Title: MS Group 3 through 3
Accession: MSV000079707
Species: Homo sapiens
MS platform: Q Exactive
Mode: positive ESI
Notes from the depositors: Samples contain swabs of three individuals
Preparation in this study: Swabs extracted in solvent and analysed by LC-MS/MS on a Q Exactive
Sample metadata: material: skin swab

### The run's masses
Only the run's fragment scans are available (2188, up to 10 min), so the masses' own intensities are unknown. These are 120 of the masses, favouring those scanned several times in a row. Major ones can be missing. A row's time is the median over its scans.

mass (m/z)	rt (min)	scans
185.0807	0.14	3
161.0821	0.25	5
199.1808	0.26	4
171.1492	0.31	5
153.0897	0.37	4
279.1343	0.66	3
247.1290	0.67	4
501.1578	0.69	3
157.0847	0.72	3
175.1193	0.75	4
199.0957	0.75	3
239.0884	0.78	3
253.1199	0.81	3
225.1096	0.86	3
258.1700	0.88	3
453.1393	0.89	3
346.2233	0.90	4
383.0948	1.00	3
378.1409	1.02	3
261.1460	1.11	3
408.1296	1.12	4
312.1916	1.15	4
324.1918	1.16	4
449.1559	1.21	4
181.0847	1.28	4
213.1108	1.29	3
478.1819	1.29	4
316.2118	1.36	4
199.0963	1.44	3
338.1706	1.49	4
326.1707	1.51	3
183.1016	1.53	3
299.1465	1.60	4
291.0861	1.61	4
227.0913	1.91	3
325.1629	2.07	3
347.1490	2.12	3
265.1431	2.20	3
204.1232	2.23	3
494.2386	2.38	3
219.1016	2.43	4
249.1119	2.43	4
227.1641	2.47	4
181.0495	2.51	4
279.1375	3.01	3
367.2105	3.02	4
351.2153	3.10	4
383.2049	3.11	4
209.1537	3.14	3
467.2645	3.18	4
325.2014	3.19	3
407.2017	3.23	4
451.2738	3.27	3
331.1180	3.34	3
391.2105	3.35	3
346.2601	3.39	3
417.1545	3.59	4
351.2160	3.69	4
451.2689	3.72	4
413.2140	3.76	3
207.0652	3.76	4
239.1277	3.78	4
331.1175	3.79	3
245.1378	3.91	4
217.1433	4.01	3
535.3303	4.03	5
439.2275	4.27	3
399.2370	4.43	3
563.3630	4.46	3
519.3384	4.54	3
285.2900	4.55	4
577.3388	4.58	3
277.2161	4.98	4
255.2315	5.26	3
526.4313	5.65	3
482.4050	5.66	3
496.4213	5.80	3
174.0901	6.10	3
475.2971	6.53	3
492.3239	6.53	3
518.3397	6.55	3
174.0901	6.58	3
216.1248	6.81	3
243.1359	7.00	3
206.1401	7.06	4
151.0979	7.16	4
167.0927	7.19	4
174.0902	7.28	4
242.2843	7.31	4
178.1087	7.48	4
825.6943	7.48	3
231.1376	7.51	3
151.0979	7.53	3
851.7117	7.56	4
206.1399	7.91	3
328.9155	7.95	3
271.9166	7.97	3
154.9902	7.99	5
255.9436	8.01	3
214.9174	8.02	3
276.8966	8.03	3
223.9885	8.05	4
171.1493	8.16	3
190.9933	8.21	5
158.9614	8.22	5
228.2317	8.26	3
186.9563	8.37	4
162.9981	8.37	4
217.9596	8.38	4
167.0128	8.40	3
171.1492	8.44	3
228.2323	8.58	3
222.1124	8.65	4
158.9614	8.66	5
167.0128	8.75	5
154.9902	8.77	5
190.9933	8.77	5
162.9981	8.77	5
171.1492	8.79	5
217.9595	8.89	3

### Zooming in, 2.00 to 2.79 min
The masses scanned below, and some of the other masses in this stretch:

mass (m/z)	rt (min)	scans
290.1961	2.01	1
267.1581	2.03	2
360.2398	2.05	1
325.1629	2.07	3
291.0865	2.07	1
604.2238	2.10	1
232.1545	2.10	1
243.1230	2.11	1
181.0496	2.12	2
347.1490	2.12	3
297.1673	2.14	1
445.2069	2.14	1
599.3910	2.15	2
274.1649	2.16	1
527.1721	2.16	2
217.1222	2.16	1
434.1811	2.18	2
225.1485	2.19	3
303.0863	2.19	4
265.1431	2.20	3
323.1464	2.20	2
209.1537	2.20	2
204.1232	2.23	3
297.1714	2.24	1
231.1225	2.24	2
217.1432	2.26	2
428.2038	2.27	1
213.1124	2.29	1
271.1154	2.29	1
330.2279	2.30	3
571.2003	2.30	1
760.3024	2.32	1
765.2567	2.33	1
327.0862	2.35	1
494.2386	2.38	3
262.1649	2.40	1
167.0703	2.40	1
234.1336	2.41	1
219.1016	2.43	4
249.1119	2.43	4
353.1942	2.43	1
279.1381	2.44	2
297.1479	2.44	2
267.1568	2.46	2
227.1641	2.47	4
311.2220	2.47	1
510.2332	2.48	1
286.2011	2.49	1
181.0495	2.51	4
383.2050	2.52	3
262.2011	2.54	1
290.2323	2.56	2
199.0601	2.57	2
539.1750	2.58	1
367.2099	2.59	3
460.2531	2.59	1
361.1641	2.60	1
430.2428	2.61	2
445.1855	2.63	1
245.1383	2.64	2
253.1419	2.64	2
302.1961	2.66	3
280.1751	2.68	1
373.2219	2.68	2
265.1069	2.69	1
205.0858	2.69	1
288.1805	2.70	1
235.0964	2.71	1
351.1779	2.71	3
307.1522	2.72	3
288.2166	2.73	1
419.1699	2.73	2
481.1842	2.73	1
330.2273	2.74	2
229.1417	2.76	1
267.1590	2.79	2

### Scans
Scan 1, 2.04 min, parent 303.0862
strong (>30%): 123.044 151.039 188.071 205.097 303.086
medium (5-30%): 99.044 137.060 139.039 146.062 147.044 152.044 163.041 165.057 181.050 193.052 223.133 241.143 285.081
C16H15O6+; most likely C16H14O6 as [M+H]+. No structure assigned.

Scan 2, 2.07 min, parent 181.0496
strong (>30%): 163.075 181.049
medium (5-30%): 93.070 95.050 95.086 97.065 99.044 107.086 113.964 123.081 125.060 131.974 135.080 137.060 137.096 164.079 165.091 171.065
Ion formula C9H9O4+; adduct and structure open. May be an in-source fragment. Much of the strong signal is not assigned to this ion.

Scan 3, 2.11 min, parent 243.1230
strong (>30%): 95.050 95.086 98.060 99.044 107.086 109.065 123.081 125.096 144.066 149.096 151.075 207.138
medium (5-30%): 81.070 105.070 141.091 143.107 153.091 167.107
Losses from the precursor: C6H10O5 to 81.070. Low-mass fragments fit 149.096 C10H13O+, 143.107 C8H15O2+, 141.091 C8H13O2+, 109.065 C7H9O+, 107.086 C8H11+, 105.070 C8H9+, 99.044 C5H7O2+, 98.060 C5H8NO+, 95.086 C7H11+, 95.050 C6H7O+, 81.070 C6H9+.

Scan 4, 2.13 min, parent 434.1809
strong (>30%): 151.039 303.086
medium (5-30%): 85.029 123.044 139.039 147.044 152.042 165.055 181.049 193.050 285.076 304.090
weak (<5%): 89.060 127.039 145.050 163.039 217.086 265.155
Best ion formula, uncertain: C22H28NO8+.
Peak assignments:
  m/z 303.086 C16H15O6+
  m/z 285.076 C16H13O5+
  m/z 193.050 C10H9O4+
  m/z 181.049 C9H9O4+
  m/z 165.055 C9H9O3+
  m/z 163.039 C9H7O3+
  m/z 151.039 C8H7O3+
  m/z 147.044 C9H7O2+
  m/z 139.039 C7H7O3+
  m/z 123.044 C7H7O2+
  m/z 85.029 C4H5O2+

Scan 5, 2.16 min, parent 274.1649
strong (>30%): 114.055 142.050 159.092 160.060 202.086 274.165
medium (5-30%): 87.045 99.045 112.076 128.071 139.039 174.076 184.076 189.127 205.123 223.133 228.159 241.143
C13H24NO5+; most likely C13H23NO5 as [M+H]+. No structure assigned.
Peak assignments:
  m/z 274.165 C13H24NO5+ (precursor)
  m/z 228.159 C12H22NO3+
  m/z 174.076 C7H12NO4+
  m/z 160.060 C6H10NO4+
  m/z 142.050 C6H8NO3+
  m/z 139.039 C7H7O3+
  m/z 128.071 C6H10NO2+
  m/z 114.055 C5H8NO2+
  m/z 112.076 C6H10NO+
  m/z 99.045 C5H7O2+
  m/z 87.045 C4H7O2+

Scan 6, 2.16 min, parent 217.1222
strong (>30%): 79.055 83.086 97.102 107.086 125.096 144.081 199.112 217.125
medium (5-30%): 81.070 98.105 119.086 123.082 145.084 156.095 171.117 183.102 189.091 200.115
Ion formula C14H17O2+; adduct and structure open.
Peak assignments:
  m/z 217.125 C14H17O2+ (precursor)
  m/z 199.112 C14H15O+
  m/z 189.091 C12H13O2+
  m/z 171.117 C13H15+
  m/z 119.086 C9H11+
  m/z 107.086 C8H11+
  m/z 97.102 C7H13+
  m/z 83.086 C6H11+
  m/z 81.070 C6H9+
  m/z 79.055 C6H7+

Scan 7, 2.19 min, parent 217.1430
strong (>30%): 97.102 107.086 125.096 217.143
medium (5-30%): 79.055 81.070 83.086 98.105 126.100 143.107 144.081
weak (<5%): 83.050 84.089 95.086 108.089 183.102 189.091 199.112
A weak lead: MG 8:0;O, C11H22O5, [M+H-H2O]+.
Peak assignments:
  m/z 217.143 C11H21O4+ (precursor)
  m/z 183.102 C10H15O3+
  m/z 143.107 C8H15O2+
  m/z 107.086 C8H11+
  m/z 97.102 C7H13+
  m/z 83.086 C6H11+
  m/z 83.050 C5H7O+
  m/z 81.070 C6H9+
  m/z 79.055 C6H7+

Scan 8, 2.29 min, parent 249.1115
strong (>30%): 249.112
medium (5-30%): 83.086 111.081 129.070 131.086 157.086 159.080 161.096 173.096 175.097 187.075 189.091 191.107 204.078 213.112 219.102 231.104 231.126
Ion formula C14H17O4+; adduct and structure open.
Peak assignments:
  m/z 249.112 C14H17O4+ (precursor)
  m/z 219.102 C13H15O3+
  m/z 204.078 C12H12O3+•
  m/z 191.107 C12H15O2+
  m/z 189.091 C12H13O2+
  m/z 187.075 C12H11O2+
  m/z 173.096 C12H13O+
  m/z 161.096 C11H13O+
  m/z 159.080 C11H11O+
  m/z 157.086 C8H13O3+
  m/z 131.086 C10H11+
  m/z 129.070 C10H9+
  m/z 111.081 C7H11O+
  m/z 83.086 C6H11+

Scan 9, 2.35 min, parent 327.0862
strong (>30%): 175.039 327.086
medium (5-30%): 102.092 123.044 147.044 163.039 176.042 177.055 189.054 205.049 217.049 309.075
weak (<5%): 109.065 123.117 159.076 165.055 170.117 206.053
Ion formula C18H15O6+; adduct and structure open.
Peak assignments:
  m/z 327.086 C18H15O6+ (precursor)
  m/z 309.075 C18H13O5+
  m/z 217.049 C12H9O4+
  m/z 205.049 C11H9O4+
  m/z 189.054 C11H9O3+
  m/z 177.055 C10H9O3+
  m/z 175.039 C10H7O3+
  m/z 163.039 C9H7O3+
  m/z 147.044 C9H7O2+
  m/z 123.044 C7H7O2+

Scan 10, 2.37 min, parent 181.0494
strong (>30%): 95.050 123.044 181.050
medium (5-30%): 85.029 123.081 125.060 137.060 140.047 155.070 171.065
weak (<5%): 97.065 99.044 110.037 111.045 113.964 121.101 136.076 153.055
Ion formula C9H9O4+; adduct and structure open.
Peak assignments:
  m/z 181.050 C9H9O4+ (precursor)
  m/z 153.055 C8H9O3+
  m/z 140.047 C7H8O3+•
  m/z 137.060 C8H9O2+
  m/z 125.060 C7H9O2+
  m/z 123.044 C7H7O2+
  m/z 111.045 C6H7O2+
  m/z 99.044 C5H7O2+
  m/z 97.065 C6H9O+
  m/z 95.050 C6H7O+
  m/z 85.029 C4H5O2+

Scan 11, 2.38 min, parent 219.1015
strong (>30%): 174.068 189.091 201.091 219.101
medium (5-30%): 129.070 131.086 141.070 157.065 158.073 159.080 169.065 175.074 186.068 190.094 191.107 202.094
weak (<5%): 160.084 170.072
Ion formula C13H15O3+; adduct and structure open.
Peak assignments:
  m/z 219.101 C13H15O3+ (precursor)
  m/z 201.091 C13H13O2+
  m/z 191.107 C12H15O2+
  m/z 189.091 C12H13O2+
  m/z 174.068 C11H10O2+•
  m/z 169.065 C12H9O+
  m/z 159.080 C11H11O+
  m/z 157.065 C11H9O+
  m/z 141.070 C11H9+
  m/z 131.086 C10H11+
  m/z 129.070 C10H9+

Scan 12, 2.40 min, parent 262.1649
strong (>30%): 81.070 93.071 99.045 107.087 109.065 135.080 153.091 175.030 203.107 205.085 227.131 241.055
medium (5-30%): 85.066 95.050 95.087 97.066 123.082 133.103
Best ion formula, uncertain: C12H24NO5+.

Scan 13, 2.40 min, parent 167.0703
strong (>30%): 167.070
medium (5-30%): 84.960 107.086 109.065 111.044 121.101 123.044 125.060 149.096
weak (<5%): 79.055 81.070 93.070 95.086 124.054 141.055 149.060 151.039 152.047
C9H11O3+; most likely C9H10O3 as [M+H]+. No structure assigned.
Peak assignments:
  m/z 167.070 C9H11O3+ (precursor)
  m/z 152.047 C8H8O3+•
  m/z 151.039 C8H7O3+
  m/z 149.060 C9H9O2+
  m/z 141.055 C7H9O3+
  m/z 125.060 C7H9O2+
  m/z 123.044 C7H7O2+
  m/z 111.044 C6H7O2+
  m/z 109.065 C7H9O+
  m/z 95.086 C7H11+
  m/z 93.070 C7H9+
  m/z 81.070 C6H9+
  m/z 79.055 C6H7+

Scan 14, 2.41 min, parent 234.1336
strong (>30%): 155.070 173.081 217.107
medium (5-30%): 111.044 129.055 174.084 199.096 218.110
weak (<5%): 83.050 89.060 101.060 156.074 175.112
Ion formula C10H20NO5+; adduct and structure open.
Peak assignments:
  m/z 217.107 C10H17O5+
  m/z 199.096 C10H15O4+
  m/z 173.081 C8H13O4+
  m/z 155.070 C8H11O3+
  m/z 129.055 C6H9O3+
  m/z 111.044 C6H7O2+

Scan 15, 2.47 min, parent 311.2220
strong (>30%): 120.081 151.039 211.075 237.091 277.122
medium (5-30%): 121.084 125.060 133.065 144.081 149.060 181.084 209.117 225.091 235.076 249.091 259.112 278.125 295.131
Low-mass fragments fit 144.081 C10H10N+, 125.060 C7H9O2+, 120.081 C8H10N+.

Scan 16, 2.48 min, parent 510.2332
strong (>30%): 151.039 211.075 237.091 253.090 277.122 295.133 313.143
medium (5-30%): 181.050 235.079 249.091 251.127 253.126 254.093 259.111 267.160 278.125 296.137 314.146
Ion formula C25H36NO10+; adduct and structure open.
Peak assignments:
  m/z 313.143 C19H21O4+
  m/z 277.122 C19H17O2+
  m/z 267.160 C15H23O4+
  m/z 259.111 C19H15O+
  m/z 253.090 C19H11N+•
  m/z 251.127 C14H19O4+
  m/z 249.091 C17H13O2+
  m/z 237.091 C16H13O2+
  m/z 211.075 C14H11O2+
  m/z 181.050 C9H9O4+
  m/z 151.039 C8H7O3+

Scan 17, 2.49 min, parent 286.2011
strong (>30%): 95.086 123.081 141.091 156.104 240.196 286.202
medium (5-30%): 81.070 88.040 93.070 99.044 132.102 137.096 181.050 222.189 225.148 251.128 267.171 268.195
Ion formula C15H28NO4+; adduct and structure open.
Peak assignments:
  m/z 286.202 C15H28NO4+ (precursor)
  m/z 240.196 C14H26NO2+
  m/z 225.148 C13H21O3+
  m/z 141.091 C8H13O2+
  m/z 137.096 C9H13O+
  m/z 132.102 C6H14NO2+
  m/z 99.044 C5H7O2+
  m/z 95.086 C7H11+
  m/z 93.070 C7H9+
  m/z 88.040 C3H6NO2+
  m/z 81.070 C6H9+

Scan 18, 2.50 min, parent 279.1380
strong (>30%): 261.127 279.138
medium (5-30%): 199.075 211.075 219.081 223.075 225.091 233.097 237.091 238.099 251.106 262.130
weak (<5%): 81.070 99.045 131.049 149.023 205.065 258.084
Ion formula C19H19O2+; adduct and structure open.
Peak assignments:
  m/z 279.138 C19H19O2+ (precursor)
  m/z 261.127 C19H17O+
  m/z 251.106 C17H15O2+
  m/z 238.099 C16H14O2+•
  m/z 237.091 C16H13O2+
  m/z 233.097 C17H13O+
  m/z 225.091 C15H13O2+
  m/z 223.075 C15H11O2+
  m/z 219.081 C16H11O+
  m/z 211.075 C14H11O2+
  m/z 205.065 C15H9O+
  m/z 199.075 C13H11O2+
  m/z 131.049 C9H7O+
  m/z 99.045 C5H7O2+
  m/z 81.070 C6H9+

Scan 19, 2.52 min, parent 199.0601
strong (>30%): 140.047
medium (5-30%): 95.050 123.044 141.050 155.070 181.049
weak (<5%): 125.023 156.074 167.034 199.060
Neutral formula C9H10O5 ([M+H]+); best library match Syringic acid, SMILES COc1cc(C(=O)O)cc(OC)c1O.
Peak assignments:
  m/z 199.060 C9H11O5+ (precursor)
  m/z 181.049 C9H9O4+
  m/z 167.034 C8H7O4+
  m/z 155.070 C8H11O3+
  m/z 140.047 C7H8O3+•
  m/z 125.023 C6H5O3+
  m/z 123.044 C7H7O2+
  m/z 95.050 C6H7O+

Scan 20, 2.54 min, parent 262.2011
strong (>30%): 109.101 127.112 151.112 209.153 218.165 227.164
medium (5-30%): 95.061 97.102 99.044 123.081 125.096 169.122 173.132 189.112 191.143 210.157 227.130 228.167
C13H28NO4+; most likely C13H24O4 as [M+NH4]+. No structure assigned.
Peak assignments:
  m/z 227.164 C13H23O3+
  m/z 209.153 C13H21O2+
  m/z 191.143 C13H19O+
  m/z 189.112 C9H17O4+
  m/z 173.132 C13H17+
  m/z 169.122 C10H17O2+
  m/z 151.112 C10H15O+
  m/z 127.112 C8H15O+
  m/z 109.101 C8H13+
  m/z 99.044 C5H7O2+
  m/z 97.102 C7H13+
Candidates for C13H24O4 [M+NH4]+, with the chance of each:
  CC(=O)CCC(O)C1(C)CCC(C(C)(C)O)O1 0.11
  other 0.89

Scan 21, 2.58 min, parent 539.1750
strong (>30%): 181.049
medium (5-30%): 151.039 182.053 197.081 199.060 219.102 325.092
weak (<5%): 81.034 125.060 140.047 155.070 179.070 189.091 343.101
C25H31O13+; most likely C25H30O13 as [M+H]+. No structure assigned.
Peak assignments:
  m/z 325.092 C15H17O8+
  m/z 219.102 C13H15O3+
  m/z 199.060 C9H11O5+
  m/z 197.081 C10H13O4+
  m/z 181.049 C9H9O4+
  m/z 155.070 C8H11O3+
  m/z 151.039 C8H7O3+
  m/z 125.060 C7H9O2+
Candidates for C25H30O13 [M+H]+, with the chance of each:
  COc1cc(C(=O)CCO)ccc1OC1OC(COC(=O)c2cc(OC)c(O)c(OC)c2)C(O)C(O)C1O (in silico) 0.09
  COc1cc(C(=O)CCOC2OC(COC(=O)c3cc(OC)c(O)c(OC)c3)C(O)C(O)C2O)ccc1O (in silico) 0.03
  other 0.88

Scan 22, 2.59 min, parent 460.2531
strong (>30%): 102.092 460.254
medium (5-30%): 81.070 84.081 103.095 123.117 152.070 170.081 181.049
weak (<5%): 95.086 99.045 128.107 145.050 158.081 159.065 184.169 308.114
Tentative formulas, best first: C22H38NO9+ 0.62. Assuming C22H38NO9+: fragment formulas: 181.049 C9H9O4+, 170.081 C8H12NO3+, 158.081 C7H12NO3+, 152.070 C8H10NO2+, 123.117 C9H15+, 81.070 C6H9+.

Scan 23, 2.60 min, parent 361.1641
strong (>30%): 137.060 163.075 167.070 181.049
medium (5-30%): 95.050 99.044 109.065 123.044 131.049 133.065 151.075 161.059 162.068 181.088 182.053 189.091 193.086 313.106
Ion formula C20H25O6+; adduct and structure open.
Peak assignments:
  m/z 313.106 C18H17O5+
  m/z 193.086 C11H13O3+
  m/z 189.091 C12H13O2+
  m/z 181.049 C9H9O4+
  m/z 167.070 C9H11O3+
  m/z 163.075 C10H11O2+
  m/z 162.068 C10H10O2+•
  m/z 161.059 C10H9O2+
  m/z 151.075 C9H11O2+
  m/z 137.060 C8H9O2+
  m/z 133.065 C9H9O+
  m/z 131.049 C9H7O+
  m/z 123.044 C7H7O2+
  m/z 109.065 C7H9O+
  m/z 99.044 C5H7O2+
  m/z 95.050 C6H7O+

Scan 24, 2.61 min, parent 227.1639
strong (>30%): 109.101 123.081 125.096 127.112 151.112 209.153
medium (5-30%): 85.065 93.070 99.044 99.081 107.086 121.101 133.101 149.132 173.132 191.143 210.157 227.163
Appears at about the same time as scan 20, and the two masses fit one molecule, C13H24O4, as [M+NH4]+ there and [M+H-H2O]+ here. That would make the ion C13H23O3+.
Peak assignments:
  m/z 227.163 C13H23O3+ (precursor)
  m/z 209.153 C13H21O2+
  m/z 191.143 C13H19O+
  m/z 173.132 C13H17+
  m/z 151.112 C10H15O+
  m/z 149.132 C11H17+
  m/z 133.101 C10H13+
  m/z 127.112 C8H15O+
  m/z 109.101 C8H13+
  m/z 107.086 C8H11+
  m/z 99.081 C6H11O+
  m/z 99.044 C5H7O2+
  m/z 93.070 C7H9+
  m/z 85.065 C5H9O+

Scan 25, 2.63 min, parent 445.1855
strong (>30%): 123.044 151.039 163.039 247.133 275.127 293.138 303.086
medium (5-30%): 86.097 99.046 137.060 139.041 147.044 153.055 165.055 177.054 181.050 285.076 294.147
Low-mass fragments fit 153.055 C8H9O3+, 123.044 C7H7O2+, 86.097 C5H12N+.

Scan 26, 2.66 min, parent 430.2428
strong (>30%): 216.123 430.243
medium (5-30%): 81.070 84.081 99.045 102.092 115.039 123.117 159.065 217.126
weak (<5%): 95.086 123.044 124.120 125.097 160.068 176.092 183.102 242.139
Likely COC(=O)CCC(=O)OCCN1C(C)(C)CC(OC(=O)CCC(=O)OC)CC1(C)C (C21H35NO8, [M+H]+).
Peak assignments:
  m/z 430.243 C21H36NO8+ (precursor)
  m/z 242.139 C12H20NO4+
  m/z 216.123 C10H18NO4+
  m/z 176.092 C7H14NO4+
  m/z 159.065 C7H11O4+
  m/z 123.117 C9H15+
  m/z 123.044 C7H7O2+
  m/z 115.039 C5H7O3+
  m/z 102.092 C5H12NO+
  m/z 99.045 C5H7O2+
  m/z 84.081 C5H10N+ tetrahydropyridinium (piperidine type)
  m/z 81.070 C6H9+
Candidates for C21H35NO8 [M+H]+, with the chance of each:
  COC(=O)CCC(=O)OCCN1C(C)(C)CC(OC(=O)CCC(=O)OC)CC1(C)C 0.77
  other 0.23

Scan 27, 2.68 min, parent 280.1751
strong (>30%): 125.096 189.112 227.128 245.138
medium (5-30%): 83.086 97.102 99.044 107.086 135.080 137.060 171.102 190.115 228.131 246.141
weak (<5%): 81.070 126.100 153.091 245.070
C12H26NO6+; most likely C12H22O6 as [M+NH4]+. No structure assigned.
Peak assignments:
  m/z 245.138 C12H21O5+
  m/z 227.128 C12H19O4+
  m/z 189.112 C9H17O4+
  m/z 171.102 C9H15O3+
  m/z 153.091 C9H13O2+
  m/z 137.060 C8H9O2+
  m/z 107.086 C8H11+
  m/z 99.044 C5H7O2+
  m/z 97.102 C7H13+
  m/z 83.086 C6H11+
  m/z 81.070 C6H9+

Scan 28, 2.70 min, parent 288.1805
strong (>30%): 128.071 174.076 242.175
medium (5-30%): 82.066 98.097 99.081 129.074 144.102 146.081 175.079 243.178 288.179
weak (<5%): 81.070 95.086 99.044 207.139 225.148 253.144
C14H26NO5+; most likely C14H25NO5 as [M+H]+. No structure assigned. Class: Carboxylic acids and derivatives.
Peak assignments:
  m/z 288.179 C14H26NO5+ (precursor)
  m/z 242.175 C13H24NO3+
  m/z 174.076 C7H12NO4+
  m/z 146.081 C6H12NO3+
  m/z 144.102 C7H14NO2+
  m/z 128.071 C6H10NO2+
  m/z 99.081 C6H11O+
  m/z 98.097 C6H12N+
  m/z 82.066 C5H8N+

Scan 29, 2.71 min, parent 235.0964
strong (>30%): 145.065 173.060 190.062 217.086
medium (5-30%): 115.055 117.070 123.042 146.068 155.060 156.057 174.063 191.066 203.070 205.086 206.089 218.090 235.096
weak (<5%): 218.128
Ion formula C13H15O4+; adduct and structure open.
Peak assignments:
  m/z 235.096 C13H15O4+ (precursor)
  m/z 217.086 C13H13O3+
  m/z 205.086 C12H13O3+
  m/z 203.070 C12H11O3+
  m/z 190.062 C11H10O3+•
  m/z 173.060 C11H9O2+
  m/z 145.065 C10H9O+
  m/z 117.070 C9H9+
  m/z 115.055 C9H7+

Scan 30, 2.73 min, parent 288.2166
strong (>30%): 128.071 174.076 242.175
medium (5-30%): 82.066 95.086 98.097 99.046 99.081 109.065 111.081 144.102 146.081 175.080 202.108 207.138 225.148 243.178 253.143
Ion formula C15H30NO4+; adduct and structure open.
Peak assignments:
  m/z 242.175 C13H24NO3+
  m/z 225.148 C13H21O3+
  m/z 207.138 C13H19O2+
  m/z 202.108 C9H16NO4+
  m/z 174.076 C7H12NO4+
  m/z 111.081 C7H11O+
  m/z 109.065 C7H9O+
  m/z 99.081 C6H11O+
  m/z 95.086 C7H11+

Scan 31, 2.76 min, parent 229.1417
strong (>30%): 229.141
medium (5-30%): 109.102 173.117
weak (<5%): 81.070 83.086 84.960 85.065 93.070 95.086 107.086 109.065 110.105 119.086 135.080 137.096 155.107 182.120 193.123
Low-mass fragments fit 173.117 C9H17O3+, 155.107 C9H15O2+, 137.096 C9H13O+.

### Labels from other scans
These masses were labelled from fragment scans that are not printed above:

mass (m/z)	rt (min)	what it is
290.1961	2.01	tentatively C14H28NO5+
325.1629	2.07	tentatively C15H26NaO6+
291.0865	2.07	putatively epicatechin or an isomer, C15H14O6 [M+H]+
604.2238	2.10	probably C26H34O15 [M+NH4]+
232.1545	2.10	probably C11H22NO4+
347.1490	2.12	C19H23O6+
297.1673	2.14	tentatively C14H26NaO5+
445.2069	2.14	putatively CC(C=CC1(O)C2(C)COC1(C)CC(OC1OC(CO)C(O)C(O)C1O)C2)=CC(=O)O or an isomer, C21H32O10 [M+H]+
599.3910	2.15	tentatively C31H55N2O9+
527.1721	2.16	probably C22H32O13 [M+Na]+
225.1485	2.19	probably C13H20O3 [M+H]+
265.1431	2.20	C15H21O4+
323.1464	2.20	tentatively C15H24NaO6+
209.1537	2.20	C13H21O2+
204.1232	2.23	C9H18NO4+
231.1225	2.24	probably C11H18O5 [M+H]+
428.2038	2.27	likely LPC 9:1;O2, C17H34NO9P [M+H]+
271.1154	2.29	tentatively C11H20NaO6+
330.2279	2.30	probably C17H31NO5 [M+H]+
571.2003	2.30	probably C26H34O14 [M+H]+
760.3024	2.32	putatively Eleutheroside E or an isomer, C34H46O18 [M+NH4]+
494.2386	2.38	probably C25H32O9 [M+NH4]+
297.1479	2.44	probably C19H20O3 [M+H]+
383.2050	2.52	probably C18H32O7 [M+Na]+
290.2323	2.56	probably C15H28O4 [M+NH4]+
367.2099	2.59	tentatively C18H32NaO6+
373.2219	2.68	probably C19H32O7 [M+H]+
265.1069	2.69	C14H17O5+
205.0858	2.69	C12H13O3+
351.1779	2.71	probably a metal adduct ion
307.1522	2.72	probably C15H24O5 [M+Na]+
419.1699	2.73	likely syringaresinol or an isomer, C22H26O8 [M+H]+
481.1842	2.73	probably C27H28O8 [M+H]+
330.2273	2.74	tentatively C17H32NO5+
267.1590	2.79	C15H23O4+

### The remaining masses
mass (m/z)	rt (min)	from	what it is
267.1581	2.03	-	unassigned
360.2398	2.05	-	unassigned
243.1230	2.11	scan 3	unassigned
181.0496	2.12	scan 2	probably C9H9O4+ (the spectrum may be mixed)
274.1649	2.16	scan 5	probably C13H23NO5 [M+H]+
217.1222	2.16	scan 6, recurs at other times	C14H17O2+ (perhaps background, or a peak's tail)
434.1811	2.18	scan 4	tentatively C22H28NO8+
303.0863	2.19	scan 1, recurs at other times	probably C16H14O6 [M+H]+ (perhaps background, or a peak's tail)
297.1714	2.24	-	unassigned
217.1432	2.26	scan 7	tentatively MG 8:0;O, C11H22O5 [M+H-H2O]+
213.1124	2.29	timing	probably [M+H-H2O]+ of the molecule that gives 231.1225 (C11H18O5)
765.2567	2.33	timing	probably [M+Na]+ of the molecule that gives 760.3024 (putatively Eleutheroside E or an isomer)
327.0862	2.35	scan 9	C18H15O6+
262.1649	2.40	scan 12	tentatively C12H24NO5+
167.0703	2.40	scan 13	probably C9H10O3 [M+H]+
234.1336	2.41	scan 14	C10H20NO5+
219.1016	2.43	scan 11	C13H15O3+
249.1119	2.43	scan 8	C14H17O4+
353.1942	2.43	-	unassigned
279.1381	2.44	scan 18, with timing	probably [M+H-H2O]+ of the molecule that gives 297.1479 (C19H20O3)
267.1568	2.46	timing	probably [M+Na]+ of the molecule that gives 262.2011 (C13H24O4)
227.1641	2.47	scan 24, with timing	probably [M+H-H2O]+ of the molecule that gives 262.2011 (C13H24O4)
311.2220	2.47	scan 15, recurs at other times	unassigned (perhaps background, or a peak's tail)
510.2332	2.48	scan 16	C25H36NO10+
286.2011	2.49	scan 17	C15H28NO4+
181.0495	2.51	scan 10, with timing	probably [M+H-H2O]+ of the molecule that gives 199.0601 (putatively Syringic acid)
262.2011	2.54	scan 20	probably C13H24O4 [M+NH4]+
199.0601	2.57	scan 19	putatively Syringic acid, C9H10O5 [M+H]+
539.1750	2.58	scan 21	probably C25H30O13 [M+H]+
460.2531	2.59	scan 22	unassigned
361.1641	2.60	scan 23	C20H25O6+
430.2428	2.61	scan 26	likely COC(=O)CCC(=O)OCCN1C(C)(C)CC(OC(=O)CCC(=O)OC)CC1(C)C, C21H35NO8 [M+H]+, usually a lab contaminant
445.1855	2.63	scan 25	unassigned
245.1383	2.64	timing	probably [M+H-H2O]+ of the molecule that gives 280.1751 (C12H22O6)
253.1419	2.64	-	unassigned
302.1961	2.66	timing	probably [M+NH4]+ of the molecule that gives 307.1522 (C15H24O5)
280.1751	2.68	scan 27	probably C12H22O6 [M+NH4]+
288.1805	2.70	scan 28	probably C14H25NO5 [M+H]+
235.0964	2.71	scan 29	C13H15O4+
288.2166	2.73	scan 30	C15H30NO4+
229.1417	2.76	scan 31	unassigned

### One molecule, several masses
- At 2.24 min, 2 masses probably come from one molecule, C11H18O5: 231.1225 [M+H]+ and 213.1124 [M+H-H2O]+.
- At 2.32 min, 2 masses probably come from one molecule, putatively Eleutheroside E or an isomer (C34H46O18): 760.3024 [M+NH4]+ and 765.2567 [M+Na]+.
- At 2.44 min, 2 masses probably come from one molecule, C19H20O3: 297.1479 [M+H]+ and 279.1381 [M+H-H2O]+.
- At 2.54 min, 3 masses probably come from one molecule, C13H24O4: 262.2011 [M+NH4]+, 267.1568 [M+Na]+ and 227.1641 [M+H-H2O]+.
- At 2.57 min, 2 masses probably come from one molecule, putatively Syringic acid (C9H10O5): 199.0601 [M+H]+ and 181.0495 [M+H-H2O]+.
- At 2.68 min, 2 masses probably come from one molecule, C12H22O6: 280.1751 [M+NH4]+ and 245.1383 [M+H-H2O]+.
- At 2.72 min, 2 masses probably come from one molecule, C15H24O5: 307.1522 [M+Na]+ and 302.1961 [M+NH4]+.